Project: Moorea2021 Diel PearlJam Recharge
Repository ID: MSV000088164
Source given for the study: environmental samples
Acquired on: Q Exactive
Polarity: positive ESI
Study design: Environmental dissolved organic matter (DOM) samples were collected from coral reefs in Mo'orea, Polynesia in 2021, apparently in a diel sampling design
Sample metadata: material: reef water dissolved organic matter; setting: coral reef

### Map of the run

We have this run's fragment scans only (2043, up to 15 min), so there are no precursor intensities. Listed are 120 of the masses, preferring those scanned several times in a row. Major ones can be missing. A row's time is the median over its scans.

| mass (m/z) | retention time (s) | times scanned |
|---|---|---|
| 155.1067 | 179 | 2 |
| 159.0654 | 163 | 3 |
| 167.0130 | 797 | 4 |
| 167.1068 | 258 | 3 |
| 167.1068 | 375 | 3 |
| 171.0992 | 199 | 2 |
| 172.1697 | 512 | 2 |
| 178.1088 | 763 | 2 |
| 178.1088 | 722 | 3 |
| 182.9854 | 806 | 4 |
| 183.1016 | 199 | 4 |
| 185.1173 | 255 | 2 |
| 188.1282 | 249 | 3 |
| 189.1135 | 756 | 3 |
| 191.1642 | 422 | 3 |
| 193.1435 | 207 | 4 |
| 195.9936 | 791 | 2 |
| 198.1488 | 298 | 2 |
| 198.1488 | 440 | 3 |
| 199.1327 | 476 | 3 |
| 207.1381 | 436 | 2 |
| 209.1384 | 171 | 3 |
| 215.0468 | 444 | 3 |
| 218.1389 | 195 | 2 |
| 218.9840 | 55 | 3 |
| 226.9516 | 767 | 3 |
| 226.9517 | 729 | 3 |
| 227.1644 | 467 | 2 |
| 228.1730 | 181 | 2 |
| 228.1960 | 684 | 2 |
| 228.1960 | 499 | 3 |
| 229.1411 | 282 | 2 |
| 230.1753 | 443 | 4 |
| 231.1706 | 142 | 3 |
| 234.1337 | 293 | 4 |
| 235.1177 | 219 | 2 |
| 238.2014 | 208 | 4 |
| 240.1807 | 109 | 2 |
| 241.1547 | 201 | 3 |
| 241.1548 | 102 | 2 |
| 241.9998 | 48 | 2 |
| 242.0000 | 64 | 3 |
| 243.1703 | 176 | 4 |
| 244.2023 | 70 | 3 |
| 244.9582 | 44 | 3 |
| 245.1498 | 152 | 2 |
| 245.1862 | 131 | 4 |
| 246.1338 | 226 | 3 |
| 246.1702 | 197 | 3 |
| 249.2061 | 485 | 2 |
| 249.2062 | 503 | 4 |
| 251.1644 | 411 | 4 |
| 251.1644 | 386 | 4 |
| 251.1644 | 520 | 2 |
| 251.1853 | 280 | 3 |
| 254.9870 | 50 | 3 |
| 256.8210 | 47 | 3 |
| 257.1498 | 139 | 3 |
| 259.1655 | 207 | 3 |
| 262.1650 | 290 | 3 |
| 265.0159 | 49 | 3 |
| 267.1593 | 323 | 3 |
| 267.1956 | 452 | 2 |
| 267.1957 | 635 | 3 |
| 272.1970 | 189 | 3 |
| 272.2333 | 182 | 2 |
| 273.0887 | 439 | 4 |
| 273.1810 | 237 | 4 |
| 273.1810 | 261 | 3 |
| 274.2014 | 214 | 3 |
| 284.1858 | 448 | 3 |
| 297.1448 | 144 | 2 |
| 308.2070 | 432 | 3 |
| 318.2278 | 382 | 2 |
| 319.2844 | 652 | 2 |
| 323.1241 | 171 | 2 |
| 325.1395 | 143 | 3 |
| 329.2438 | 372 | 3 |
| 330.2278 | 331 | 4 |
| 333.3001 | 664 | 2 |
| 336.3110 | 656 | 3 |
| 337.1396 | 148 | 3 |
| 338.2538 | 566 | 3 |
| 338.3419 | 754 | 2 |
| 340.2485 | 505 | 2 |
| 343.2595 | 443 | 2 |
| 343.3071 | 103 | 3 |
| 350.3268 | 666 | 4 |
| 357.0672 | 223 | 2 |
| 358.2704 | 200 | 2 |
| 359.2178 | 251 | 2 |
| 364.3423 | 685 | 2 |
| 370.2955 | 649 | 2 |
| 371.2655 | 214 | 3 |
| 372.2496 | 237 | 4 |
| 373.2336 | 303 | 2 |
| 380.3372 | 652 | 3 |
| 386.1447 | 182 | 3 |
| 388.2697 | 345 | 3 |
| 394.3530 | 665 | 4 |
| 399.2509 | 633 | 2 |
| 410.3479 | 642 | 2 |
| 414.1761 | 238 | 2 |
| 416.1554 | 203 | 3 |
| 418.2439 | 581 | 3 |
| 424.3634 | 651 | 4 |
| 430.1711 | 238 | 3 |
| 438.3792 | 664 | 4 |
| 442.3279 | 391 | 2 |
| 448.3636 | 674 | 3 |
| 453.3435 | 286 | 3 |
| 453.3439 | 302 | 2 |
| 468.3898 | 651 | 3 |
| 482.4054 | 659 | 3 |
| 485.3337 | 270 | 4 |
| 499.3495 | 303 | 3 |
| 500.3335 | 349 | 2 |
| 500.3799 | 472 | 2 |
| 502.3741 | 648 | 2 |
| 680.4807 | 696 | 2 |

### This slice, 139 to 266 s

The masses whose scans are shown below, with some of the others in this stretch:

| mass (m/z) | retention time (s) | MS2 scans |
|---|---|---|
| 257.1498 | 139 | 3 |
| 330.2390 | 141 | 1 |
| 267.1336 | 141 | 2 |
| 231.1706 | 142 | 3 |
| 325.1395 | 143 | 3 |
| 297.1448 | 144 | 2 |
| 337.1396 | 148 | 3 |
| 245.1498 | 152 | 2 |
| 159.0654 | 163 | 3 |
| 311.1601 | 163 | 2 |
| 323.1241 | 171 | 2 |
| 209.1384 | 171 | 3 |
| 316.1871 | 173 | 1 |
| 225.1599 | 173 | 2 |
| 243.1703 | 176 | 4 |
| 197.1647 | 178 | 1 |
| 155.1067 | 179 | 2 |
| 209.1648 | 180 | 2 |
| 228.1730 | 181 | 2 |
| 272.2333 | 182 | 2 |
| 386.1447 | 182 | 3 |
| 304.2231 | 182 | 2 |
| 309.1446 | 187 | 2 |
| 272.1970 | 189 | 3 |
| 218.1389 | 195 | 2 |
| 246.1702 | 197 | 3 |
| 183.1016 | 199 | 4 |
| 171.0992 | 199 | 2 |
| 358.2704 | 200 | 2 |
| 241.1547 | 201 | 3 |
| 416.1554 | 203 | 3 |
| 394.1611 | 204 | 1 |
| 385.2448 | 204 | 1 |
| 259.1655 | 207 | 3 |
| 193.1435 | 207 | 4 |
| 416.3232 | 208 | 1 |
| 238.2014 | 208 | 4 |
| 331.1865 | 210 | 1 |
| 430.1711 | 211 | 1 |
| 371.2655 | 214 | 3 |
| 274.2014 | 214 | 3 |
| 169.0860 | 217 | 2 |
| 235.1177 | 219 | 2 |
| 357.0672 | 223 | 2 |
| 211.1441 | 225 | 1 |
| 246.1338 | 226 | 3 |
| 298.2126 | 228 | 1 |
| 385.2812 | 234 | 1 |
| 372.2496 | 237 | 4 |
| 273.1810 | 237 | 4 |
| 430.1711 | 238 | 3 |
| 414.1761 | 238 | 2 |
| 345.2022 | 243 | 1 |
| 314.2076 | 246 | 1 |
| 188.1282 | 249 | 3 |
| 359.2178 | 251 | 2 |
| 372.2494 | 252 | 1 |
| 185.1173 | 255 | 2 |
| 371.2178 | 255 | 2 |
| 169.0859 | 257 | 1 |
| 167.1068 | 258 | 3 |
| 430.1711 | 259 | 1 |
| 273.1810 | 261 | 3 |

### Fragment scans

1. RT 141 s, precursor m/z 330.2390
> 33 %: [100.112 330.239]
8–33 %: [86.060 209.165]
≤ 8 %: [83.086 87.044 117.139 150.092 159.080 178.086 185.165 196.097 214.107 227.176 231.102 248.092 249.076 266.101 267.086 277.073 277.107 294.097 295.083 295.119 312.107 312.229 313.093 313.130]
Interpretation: Ion formula C16H32N3O4+; adduct and structure open. (p = 0.99).
Peaks:
- 83.086 C6H11+
- 86.060 C4H8NO+
- 100.112 C6H14N+
- 117.139 C6H17N2+
- 150.092 C9H12NO+
- 178.086 C10H12NO2+
- 209.165 C12H21N2O+
- 214.107 C10H16NO4+
- 227.176 C12H23N2O2+
- 312.229 C16H30N3O3+ (loss of H2O)
- 330.239 C16H32N3O4+ precursor

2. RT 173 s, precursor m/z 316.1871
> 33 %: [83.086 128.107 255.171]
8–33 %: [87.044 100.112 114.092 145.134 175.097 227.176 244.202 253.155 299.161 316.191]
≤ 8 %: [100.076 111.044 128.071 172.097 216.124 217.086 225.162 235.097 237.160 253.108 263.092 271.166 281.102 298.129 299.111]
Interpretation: Ion formula C14H26N3O5+; adduct and structure open. (p = 0.98). Class: Carboxylic acids and derivatives.
Peaks:
- 83.086 C6H11+
- 87.044 C4H7O2+
- 100.076 C5H10NO+
- 100.112 C6H14N+
- 111.044 C6H7O2+
- 114.092 C6H12NO+
- 128.071 C6H10NO2+
- 128.107 C7H14NO+
- 145.134 C7H17N2O+
- 175.097 C8H15O4+
- 216.124 C10H18NO4+
- 227.176 C12H23N2O2+ (loss of C2H3NO3)
- 244.202 C12H26N3O2+ (loss of C2O3)
- 253.155 C13H21N2O3+ (loss of CH5NO2)
- 255.171 C13H23N2O3+ (loss of CH3NO2)
- 299.161 C14H23N2O5+ (loss of NH3)

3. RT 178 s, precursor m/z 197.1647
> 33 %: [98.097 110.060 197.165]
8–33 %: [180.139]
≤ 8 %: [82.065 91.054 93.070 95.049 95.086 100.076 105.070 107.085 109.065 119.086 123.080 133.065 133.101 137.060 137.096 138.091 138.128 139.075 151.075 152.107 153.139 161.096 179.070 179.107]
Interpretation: Ion formula C11H21N2O+; adduct and structure open. (p = 0.99).
Peaks:
- 82.065 C5H8N+
- 91.054 C7H7+
- 93.070 C7H9+
- 95.049 C6H7O+
- 95.086 C7H11+
- 98.097 C6H12N+ (loss of C5H9NO)
- 100.076 C5H10NO+ (loss of C6H11N)
- 105.070 C8H9+
- 107.085 C8H11+ (loss of C3H10N2O)
- 109.065 C7H9O+ (loss of C4H12N2)
- 110.060 C6H8NO+ (loss of C5H13N)
- 119.086 C9H11+
- 123.080 C8H11O+ (loss of C3H10N2)
- 133.101 C10H13+
- 137.096 C9H13O+ (loss of C2H8N2)
- 138.091 C8H12NO+ (loss of C3H9N)
- 138.128 C9H16N+ (loss of C2H5NO)
- 152.107 C9H14NO+ (loss of C2H7N)
- 153.139 C9H17N2+ (loss of C2H4O)
- 180.139 C11H18NO+ (loss of NH3)
- 197.165 C11H21N2O+ precursor

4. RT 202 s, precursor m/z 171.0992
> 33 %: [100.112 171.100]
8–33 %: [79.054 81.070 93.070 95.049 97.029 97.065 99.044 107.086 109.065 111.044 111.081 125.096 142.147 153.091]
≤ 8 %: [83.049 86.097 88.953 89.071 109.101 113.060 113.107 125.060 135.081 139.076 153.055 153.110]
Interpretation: Tentative composition C7H16NaO3+. Another ion of the same compound would help confirm this.

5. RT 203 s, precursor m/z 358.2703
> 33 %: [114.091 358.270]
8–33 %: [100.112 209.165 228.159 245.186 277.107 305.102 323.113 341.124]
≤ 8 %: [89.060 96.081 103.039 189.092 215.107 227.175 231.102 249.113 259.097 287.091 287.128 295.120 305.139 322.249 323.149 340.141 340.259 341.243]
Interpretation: Tentatively 6-[6-(6-aminohexanoylamino)hexanoylamino]hexanoic acid, NCCCCCC(=O)NCCCCCC(=O)NCCCCCC(=O)O (C18H35N3O4, [M+H]+). (p = 0.53).
Candidates for C18H35N3O4 [M+H]+, with the chance of each:
- 6-[6-(6-aminohexanoylamino)hexanoylamino]hexanoic acid, NCCCCCC(=O)NCCCCCC(=O)NCCCCCC(=O)O 0.53
- not listed 0.47
Peaks:
- 96.081 C6H10N+
- 100.112 C6H14N+
- 103.039 C4H7O3+
- 114.091 C6H12NO+
- 189.092 C12H13O2+
- 209.165 C12H21N2O+
- 227.175 C12H23N2O2+
- 228.159 C12H22NO3+
- 245.186 C12H25N2O3+
- 322.249 C18H32N3O2+ (loss of 2 H2O)
- 340.259 C18H34N3O3+ (loss of H2O)
- 341.243 C18H33N2O4+ (loss of NH3)
- 358.270 C18H36N3O4+ precursor

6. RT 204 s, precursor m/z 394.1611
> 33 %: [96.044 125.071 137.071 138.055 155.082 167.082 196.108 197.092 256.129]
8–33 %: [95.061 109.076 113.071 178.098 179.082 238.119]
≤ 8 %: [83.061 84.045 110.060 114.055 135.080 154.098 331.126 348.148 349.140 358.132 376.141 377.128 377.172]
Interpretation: Tentative composition C18H24N3O7+. (p = 0.60).
Peaks:
- 95.061 C5H7N2+
- 96.044 C5H6NO+
- 109.076 C6H9N2+
- 113.071 C5H9N2O+
- 114.055 C5H8NO2+
- 125.071 C6H9N2O+
- 137.071 C7H9N2O+
- 138.055 C7H8NO2+
- 155.082 C7H11N2O2+
- 167.082 C8H11N2O2+
- 178.098 C9H12N3O+
- 179.082 C9H11N2O2+
- 196.108 C9H14N3O2+
- 197.092 C9H13N2O3+
- 238.119 C11H16N3O3+
- 256.129 C11H18N3O4+

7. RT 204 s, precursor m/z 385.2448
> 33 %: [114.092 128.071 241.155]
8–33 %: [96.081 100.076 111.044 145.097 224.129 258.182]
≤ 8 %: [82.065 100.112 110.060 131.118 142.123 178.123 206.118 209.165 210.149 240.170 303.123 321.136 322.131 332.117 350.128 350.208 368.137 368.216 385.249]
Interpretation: Likely formula C18H32N4O5 ([M+H]+, ion C18H33N4O5+). (p = 0.98).
Peaks:
- 96.081 C6H10N+
- 100.076 C5H10NO+
- 100.112 C6H14N+
- 111.044 C6H7O2+
- 114.092 C6H12NO+
- 128.071 C6H10NO2+
- 145.097 C6H13N2O2+
- 206.118 C12H16NO2+
- 224.129 C12H18NO3+
- 241.155 C12H21N2O3+
- 258.182 C12H24N3O3+
- 385.249 C18H33N4O5+ precursor

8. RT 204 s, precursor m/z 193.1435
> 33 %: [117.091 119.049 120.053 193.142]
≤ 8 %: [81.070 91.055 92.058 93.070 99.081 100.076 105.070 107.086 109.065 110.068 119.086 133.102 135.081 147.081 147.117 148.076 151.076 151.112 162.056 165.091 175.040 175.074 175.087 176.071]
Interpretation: Likely formula C9H20O4 ([M+H]+, ion C9H21O4+).

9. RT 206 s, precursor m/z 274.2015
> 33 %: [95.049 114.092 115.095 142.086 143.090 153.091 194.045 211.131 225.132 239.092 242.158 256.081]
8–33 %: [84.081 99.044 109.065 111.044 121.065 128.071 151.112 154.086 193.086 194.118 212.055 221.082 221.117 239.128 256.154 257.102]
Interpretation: Tentative composition C14H28NO4+. This scan alone may not settle the call.

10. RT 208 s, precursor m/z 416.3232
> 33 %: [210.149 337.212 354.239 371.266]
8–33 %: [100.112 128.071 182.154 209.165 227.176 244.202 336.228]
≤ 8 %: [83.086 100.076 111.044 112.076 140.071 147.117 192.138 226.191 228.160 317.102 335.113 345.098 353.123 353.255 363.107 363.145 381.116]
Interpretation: Neutral losses: C2H7N to 371.266. Small ions: 128.071 C6H10NO2+, 111.044 C6H7O2+, 100.112 C6H14N+.

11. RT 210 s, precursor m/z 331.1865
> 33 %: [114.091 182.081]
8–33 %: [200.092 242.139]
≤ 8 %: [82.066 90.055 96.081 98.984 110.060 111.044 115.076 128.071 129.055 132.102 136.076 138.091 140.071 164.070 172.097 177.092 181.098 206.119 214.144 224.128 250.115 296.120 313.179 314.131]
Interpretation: Tentatively O=C(O)CCCNC(=O)CCCCCC(=O)NCCCC(=O)O or a related isomer (C15H26N2O6, [M+H]+). (p = 0.51). Class: Carboxylic acids and derivatives.
Peaks:
- 110.060 C6H8NO+
- 111.044 C6H7O2+
- 114.091 C6H12NO+
- 164.070 C9H10NO2+
- 182.081 C9H12NO3+
- 200.092 C9H14NO4+
- 242.139 C12H20NO4+ (loss of C3H7NO2)

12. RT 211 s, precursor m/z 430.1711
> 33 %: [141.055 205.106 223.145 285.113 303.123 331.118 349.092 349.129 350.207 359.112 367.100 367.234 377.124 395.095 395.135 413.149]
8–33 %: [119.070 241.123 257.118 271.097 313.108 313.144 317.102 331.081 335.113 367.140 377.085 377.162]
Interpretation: Likely formula C19H24O10 ([M+NH4]+, ion C19H28NO10+). (p = 0.98).
Peaks:
- 119.070 C5H11O3+
- 141.055 C7H9O3+
- 205.106 C9H17O5+
- 241.123 C16H17O2+
- 257.118 C16H17O3+
- 271.097 C16H15O4+
- 285.113 C17H17O4+
- 303.123 C17H19O5+
- 313.108 C18H17O5+
- 317.102 C17H17O6+
- 331.081 C17H15O7+
- 331.118 C18H19O6+
- 335.113 C17H19O7+
- 349.092 C17H17O8+
- 349.129 C18H21O7+
- 359.112 C19H19O7+
- 367.140 C18H23O8+ (loss of CH5NO2)
- 377.124 C19H21O8+ (loss of 2 H2O + NH3)

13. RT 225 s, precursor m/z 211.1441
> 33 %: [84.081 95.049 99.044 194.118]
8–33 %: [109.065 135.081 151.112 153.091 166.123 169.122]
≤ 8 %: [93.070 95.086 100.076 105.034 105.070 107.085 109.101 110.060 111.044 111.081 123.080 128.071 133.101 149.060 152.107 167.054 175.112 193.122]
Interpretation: Ion formula C11H19N2O2+; adduct and structure open. (p = 0.99).
Peaks:
- 84.081 C5H10N+
- 93.070 C7H9+
- 95.049 C6H7O+
- 95.086 C7H11+
- 99.044 C5H7O2+
- 100.076 C5H10NO+
- 109.065 C7H9O+
- 110.060 C6H8NO+
- 111.044 C6H7O2+
- 128.071 C6H10NO2+ (loss of C5H9N)
- 133.101 C10H13+ (loss of CH6N2O2)
- 135.081 C9H11O+ (loss of C2H8N2O)
- 151.112 C10H15O+ (loss of CH4N2O)
- 152.107 C9H14NO+ (loss of C2H5NO)
- 153.091 C9H13O2+ (loss of C2H6N2)
- 166.123 C10H16NO+ (loss of CH3NO)
- 169.122 C10H17O2+ (loss of CH2N2)
- 194.118 C11H16NO2+ (loss of NH3)

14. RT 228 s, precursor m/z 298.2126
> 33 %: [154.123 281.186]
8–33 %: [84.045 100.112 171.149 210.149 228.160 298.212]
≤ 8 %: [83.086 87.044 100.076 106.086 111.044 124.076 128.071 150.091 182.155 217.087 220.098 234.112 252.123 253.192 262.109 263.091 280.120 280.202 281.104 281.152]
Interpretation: Likely formula C15H27N3O3 ([M+H]+, ion C15H28N3O3+). (p = 0.87).
Peaks:
- 83.086 C6H11+
- 84.045 C4H6NO+
- 100.112 C6H14N+
- 128.071 C6H10NO2+
- 154.123 C9H16NO+
- 171.149 C9H19N2O+
- 210.149 C12H20NO2+ (loss of C3H8N2O)
- 228.160 C12H22NO3+ (loss of C3H6N2)
- 281.186 C15H25N2O3+ (loss of NH3)
- 298.212 C15H28N3O3+ precursor

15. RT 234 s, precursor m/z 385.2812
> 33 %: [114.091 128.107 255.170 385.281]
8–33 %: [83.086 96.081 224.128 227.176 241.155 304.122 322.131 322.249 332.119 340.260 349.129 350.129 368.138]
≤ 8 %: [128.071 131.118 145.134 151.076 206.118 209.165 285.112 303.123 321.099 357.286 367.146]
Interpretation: Ion formula C19H37N4O4+; adduct and structure open. (p = 0.98).
Peaks:
- 83.086 C6H11+
- 96.081 C6H10N+
- 114.091 C6H12NO+
- 128.071 C6H10NO2+
- 128.107 C7H14NO+
- 131.118 C6H15N2O+
- 145.134 C7H17N2O+
- 151.076 C9H11O2+
- 206.118 C12H16NO2+
- 209.165 C12H21N2O+
- 224.128 C12H18NO3+
- 227.176 C12H23N2O2+
- 241.155 C12H21N2O3+
- 255.170 C13H23N2O3+
- 322.249 C18H32N3O2+ (loss of CH5NO2)
- 340.260 C18H34N3O3+ (loss of CH3NO)
- 357.286 C18H37N4O3+ (loss of CO)
- 385.281 C19H37N4O4+ precursor

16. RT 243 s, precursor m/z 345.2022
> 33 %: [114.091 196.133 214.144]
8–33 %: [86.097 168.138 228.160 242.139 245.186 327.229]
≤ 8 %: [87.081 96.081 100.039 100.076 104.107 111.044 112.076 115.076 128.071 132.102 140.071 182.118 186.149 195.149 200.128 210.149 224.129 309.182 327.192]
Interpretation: Likely formula C16H28N2O6 ([M+H]+, ion C16H29N2O6+). (p = 0.98).
Peaks:
- 86.097 C5H12N+
- 100.076 C5H10NO+
- 111.044 C6H7O2+
- 114.091 C6H12NO+
- 128.071 C6H10NO2+
- 132.102 C6H14NO2+
- 140.071 C7H10NO2+
- 168.138 C10H18NO+
- 182.118 C10H16NO2+
- 186.149 C10H20NO2+
- 195.149 C11H19N2O+
- 196.133 C11H18NO2+
- 214.144 C11H20NO3+
- 228.160 C12H22NO3+
- 242.139 C12H20NO4+
- 245.186 C12H25N2O3+
- 327.192 C16H27N2O5+ (loss of H2O)

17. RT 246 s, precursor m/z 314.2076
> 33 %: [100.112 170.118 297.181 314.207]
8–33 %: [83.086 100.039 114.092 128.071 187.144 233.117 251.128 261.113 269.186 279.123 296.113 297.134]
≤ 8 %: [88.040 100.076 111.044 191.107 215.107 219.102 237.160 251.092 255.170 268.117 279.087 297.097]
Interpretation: Ion formula C15H28N3O4+; adduct and structure open. (p = 0.99).
Peaks:
- 83.086 C6H11+
- 88.040 C3H6NO2+
- 100.039 C4H6NO2+
- 100.076 C5H10NO+
- 100.112 C6H14N+
- 111.044 C6H7O2+
- 114.092 C6H12NO+
- 128.071 C6H10NO2+
- 170.118 C9H16NO2+
- 187.144 C9H19N2O2+
- 191.107 C12H15O2+
- 237.160 C13H21N2O2+ (loss of C2H7NO2)
- 255.170 C13H23N2O3+ (loss of C2H5NO)
- 269.186 C14H25N2O3+ (loss of CH3NO)
- 297.181 C15H25N2O4+ (loss of NH3)
- 314.207 C15H28N3O4+ precursor

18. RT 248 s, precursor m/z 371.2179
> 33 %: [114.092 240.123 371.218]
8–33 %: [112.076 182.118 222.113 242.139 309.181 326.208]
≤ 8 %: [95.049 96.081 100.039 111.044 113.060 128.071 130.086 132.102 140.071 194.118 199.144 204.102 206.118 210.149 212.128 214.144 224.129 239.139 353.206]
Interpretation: Likely formula C18H30N2O6 ([M+H]+, ion C18H31N2O6+). This scan alone may not settle the call. (p = 0.73).
Peaks:
- 95.049 C6H7O+
- 100.039 C4H6NO2+
- 111.044 C6H7O2+
- 112.076 C6H10NO+
- 114.092 C6H12NO+
- 128.071 C6H10NO2+
- 140.071 C7H10NO2+
- 182.118 C10H16NO2+
- 194.118 C11H16NO2+
- 212.128 C11H18NO3+
- 222.113 C12H16NO3+
- 224.129 C12H18NO3+
- 240.123 C12H18NO4+
- 242.139 C12H20NO4+
- 309.181 C16H25N2O4+ (loss of C2H6O2)
- 371.218 C18H31N2O6+ precursor

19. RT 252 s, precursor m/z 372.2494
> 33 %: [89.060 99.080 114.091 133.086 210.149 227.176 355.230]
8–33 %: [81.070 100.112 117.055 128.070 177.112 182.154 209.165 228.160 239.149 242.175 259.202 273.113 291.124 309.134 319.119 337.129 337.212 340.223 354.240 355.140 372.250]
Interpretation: Tentative composition C18H34N3O5+. (p = 0.82).
Peaks:
- 81.070 C6H9+
- 99.080 C6H11O+
- 100.112 C6H14N+
- 114.091 C6H12NO+
- 117.055 C5H9O3+
- 128.070 C6H10NO2+
- 182.154 C11H20NO+
- 209.165 C12H21N2O+
- 210.149 C12H20NO2+
- 227.176 C12H23N2O2+
- 228.160 C12H22NO3+
- 242.175 C13H24NO3+
- 259.202 C13H27N2O3+
- 337.212 C18H29N2O4+ (loss of H2O + NH3)
- 340.223 C17H30N3O4+ (loss of CH4O)
- 354.240 C18H32N3O4+ (loss of H2O)
- 372.250 C18H34N3O5+ precursor

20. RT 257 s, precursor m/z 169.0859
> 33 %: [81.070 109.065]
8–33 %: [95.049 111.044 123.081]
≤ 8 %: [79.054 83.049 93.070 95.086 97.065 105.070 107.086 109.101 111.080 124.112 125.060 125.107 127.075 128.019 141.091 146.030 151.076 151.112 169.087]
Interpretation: Level 3: related to the [M+H]+ ion of 4-hydroxy-3-methylbenzoic acid, Cc1cc(C(=O)O)ccc1O, with +CH4 (+16.0313 Da). That gives C9H12O3 ([M+H]+). Treat the relationship as a lead only.
Peaks:
- 79.054 C6H7+ (loss of C3H6O3)
- 81.070 C6H9+ (loss of C3H4O3)
- 93.070 C7H9+ (loss of C2H4O3)
- 95.049 C6H7O+ (loss of C3H6O2)
- 95.086 C7H11+ (loss of C2H2O3)
- 107.086 C8H11+ (loss of CH2O3)
- 109.065 C7H9O+ (loss of C2H4O2)
- 111.044 C6H7O2+ (loss of C3H6O)
- 111.080 C7H11O+ (loss of C2H2O2)
- 123.081 C8H11O+ (loss of CH2O2)
- 125.060 C7H9O2+ (loss of C2H4O)
- 127.075 C7H11O2+ (loss of C2H2O)
- 141.091 C8H13O2+ (loss of CO)
- 151.076 C9H11O2+ (loss of H2O)
- 169.087 C9H13O3+ precursor

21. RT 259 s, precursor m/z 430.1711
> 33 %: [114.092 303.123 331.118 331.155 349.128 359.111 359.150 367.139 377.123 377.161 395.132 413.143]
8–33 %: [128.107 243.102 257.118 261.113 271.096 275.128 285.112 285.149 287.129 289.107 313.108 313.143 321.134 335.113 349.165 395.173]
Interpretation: Ion formula C19H28NO10+; adduct and structure open. (p = 1.00).
Peaks:
- 257.118 C16H17O3+
- 261.113 C15H17O4+
- 271.096 C16H15O4+
- 275.128 C16H19O4+
- 285.112 C17H17O4+
- 285.149 C18H21O3+
- 287.129 C17H19O4+
- 289.107 C16H17O5+
- 303.123 C17H19O5+
- 313.108 C18H17O5+
- 321.134 C17H21O6+
- 331.118 C18H19O6+
- 335.113 C17H19O7+
- 349.128 C18H21O7+
- 367.139 C18H23O8+ (loss of CH5NO2)
- 377.123 C19H21O8+ (loss of 2 H2O + NH3)

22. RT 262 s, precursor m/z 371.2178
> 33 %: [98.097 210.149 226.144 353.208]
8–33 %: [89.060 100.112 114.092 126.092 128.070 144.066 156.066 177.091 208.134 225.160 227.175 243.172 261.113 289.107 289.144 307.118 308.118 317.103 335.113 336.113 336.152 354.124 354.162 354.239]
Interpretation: Tentative composition C18H31N2O6+. (p = 0.80).
Peaks:
- 89.060 C4H9O2+
- 98.097 C6H12N+
- 100.112 C6H14N+
- 114.092 C6H12NO+
- 126.092 C7H12NO+
- 128.070 C6H10NO2+
- 144.066 C6H10NO3+
- 156.066 C7H10NO3+
- 177.091 C11H13O2+
- 208.134 C12H18NO2+
- 210.149 C12H20NO2+
- 225.160 C12H21N2O2+
- 226.144 C12H20NO3+
- 227.175 C12H23N2O2+
- 243.172 C12H23N2O3+
- 261.113 C15H17O4+
- 289.144 C17H21O4+
- 353.208 C18H29N2O5+ (loss of H2O)

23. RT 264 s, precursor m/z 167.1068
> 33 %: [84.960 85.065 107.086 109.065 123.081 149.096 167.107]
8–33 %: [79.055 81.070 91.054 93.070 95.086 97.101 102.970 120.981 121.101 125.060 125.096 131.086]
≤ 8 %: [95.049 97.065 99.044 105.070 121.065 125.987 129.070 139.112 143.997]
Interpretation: Likely formula C10H14O2 ([M+H]+, ion C10H15O2+). (p = 0.83).
Peaks:
- 79.055 C6H7+ (loss of C4H8O2)
- 81.070 C6H9+ (loss of C4H6O2)
- 85.065 C5H9O+ (loss of C5H6O)
- 91.054 C7H7+ (loss of C3H8O2)
- 93.070 C7H9+ (loss of C3H6O2)
- 95.086 C7H11+ (loss of C3H4O2)
- 97.065 C6H9O+ (loss of C4H6O)
- 97.101 C7H13+ (loss of C3H2O2)
- 105.070 C8H9+ (loss of C2H6O2)
- 107.086 C8H11+ (loss of C2H4O2)
- 109.065 C7H9O+ (loss of C3H6O)
- 121.101 C9H13+ (loss of CH2O2)
- 123.081 C8H11O+ (loss of C2H4O)
- 125.060 C7H9O2+ (loss of C3H6)
- 125.096 C8H13O+ (loss of C2H2O)
- 131.086 C10H11+ (loss of 2 H2O)
- 139.112 C9H15O+ (loss of CO)
- 149.096 C10H13O+ (loss of H2O)
- 167.107 C10H15O2+ precursor

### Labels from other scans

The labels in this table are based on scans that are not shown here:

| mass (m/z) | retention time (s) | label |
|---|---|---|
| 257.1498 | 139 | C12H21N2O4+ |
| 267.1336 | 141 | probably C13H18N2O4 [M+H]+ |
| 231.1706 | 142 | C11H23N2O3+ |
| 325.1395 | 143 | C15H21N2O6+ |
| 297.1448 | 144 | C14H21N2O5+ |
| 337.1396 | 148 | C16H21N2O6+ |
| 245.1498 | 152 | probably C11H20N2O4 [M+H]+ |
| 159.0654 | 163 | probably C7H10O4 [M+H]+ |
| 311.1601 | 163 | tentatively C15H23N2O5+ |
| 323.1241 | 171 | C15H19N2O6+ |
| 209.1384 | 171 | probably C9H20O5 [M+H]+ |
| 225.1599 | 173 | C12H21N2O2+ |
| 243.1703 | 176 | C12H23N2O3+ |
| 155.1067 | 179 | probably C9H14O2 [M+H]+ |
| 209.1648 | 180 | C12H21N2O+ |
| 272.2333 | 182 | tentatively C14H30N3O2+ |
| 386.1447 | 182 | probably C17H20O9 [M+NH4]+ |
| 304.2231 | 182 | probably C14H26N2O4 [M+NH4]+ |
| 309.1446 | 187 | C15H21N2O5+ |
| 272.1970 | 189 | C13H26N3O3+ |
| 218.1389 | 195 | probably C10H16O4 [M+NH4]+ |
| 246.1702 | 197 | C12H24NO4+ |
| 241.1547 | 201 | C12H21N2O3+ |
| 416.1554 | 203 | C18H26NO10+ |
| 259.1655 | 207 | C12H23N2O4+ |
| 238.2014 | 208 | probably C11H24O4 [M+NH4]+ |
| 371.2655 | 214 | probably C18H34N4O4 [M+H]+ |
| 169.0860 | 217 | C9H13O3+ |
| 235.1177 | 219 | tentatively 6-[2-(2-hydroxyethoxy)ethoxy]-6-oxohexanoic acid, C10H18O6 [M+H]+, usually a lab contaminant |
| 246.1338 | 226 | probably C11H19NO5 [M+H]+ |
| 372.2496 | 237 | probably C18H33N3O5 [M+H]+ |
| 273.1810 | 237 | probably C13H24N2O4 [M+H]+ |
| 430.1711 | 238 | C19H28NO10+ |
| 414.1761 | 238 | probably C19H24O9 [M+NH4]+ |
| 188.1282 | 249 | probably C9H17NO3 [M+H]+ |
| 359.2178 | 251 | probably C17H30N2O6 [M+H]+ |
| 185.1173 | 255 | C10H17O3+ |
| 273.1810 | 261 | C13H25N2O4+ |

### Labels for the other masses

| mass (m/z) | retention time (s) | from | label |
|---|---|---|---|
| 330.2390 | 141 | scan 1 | C16H32N3O4+ |
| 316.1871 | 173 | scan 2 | C14H26N3O5+ |
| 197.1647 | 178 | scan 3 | C11H21N2O+ |
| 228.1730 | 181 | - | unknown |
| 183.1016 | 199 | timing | probably [M+H-H2O]+ of the molecule that gives 218.1389 (C10H16O4) |
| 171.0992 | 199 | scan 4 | tentatively C7H16NaO3+ |
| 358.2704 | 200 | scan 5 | tentatively 6-[6-(6-aminohexanoylamino)hexanoylamino]hexanoic acid, C18H35N3O4 [M+H]+, usually a lab contaminant |
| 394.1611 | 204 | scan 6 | tentatively C18H24N3O7+ |
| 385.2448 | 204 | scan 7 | probably C18H32N4O5 [M+H]+ |
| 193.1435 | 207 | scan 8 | probably C9H20O4 [M+H]+ |
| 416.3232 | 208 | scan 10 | unknown |
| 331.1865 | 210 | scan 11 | tentatively O=C(O)CCCNC(=O)CCCCCC(=O)NCCCC(=O)O or an isomer, C15H26N2O6 [M+H]+ |
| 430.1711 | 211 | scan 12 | probably C19H24O10 [M+NH4]+ |
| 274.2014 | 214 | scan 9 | tentatively C14H28NO4+ |
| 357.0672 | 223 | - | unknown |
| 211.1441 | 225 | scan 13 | C11H19N2O2+ |
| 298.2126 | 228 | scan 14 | probably C15H27N3O3 [M+H]+ |
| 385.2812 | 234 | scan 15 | C19H37N4O4+ |
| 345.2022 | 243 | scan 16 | probably C16H28N2O6 [M+H]+ |
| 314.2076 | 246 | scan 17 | C15H28N3O4+ |
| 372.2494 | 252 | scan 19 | tentatively C18H34N3O5+ |
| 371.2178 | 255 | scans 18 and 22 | probably C18H30N2O6 [M+H]+ |
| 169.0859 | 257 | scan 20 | probably C9H12O3 [M+H]+ |
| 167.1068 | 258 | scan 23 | probably C10H14O2 [M+H]+ |
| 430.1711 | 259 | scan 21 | C19H28NO10+ |

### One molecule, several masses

- At 195 s, 2 masses probably come from one molecule, C10H16O4: 218.1389 [M+NH4]+ and 183.1016 [M+H-H2O]+.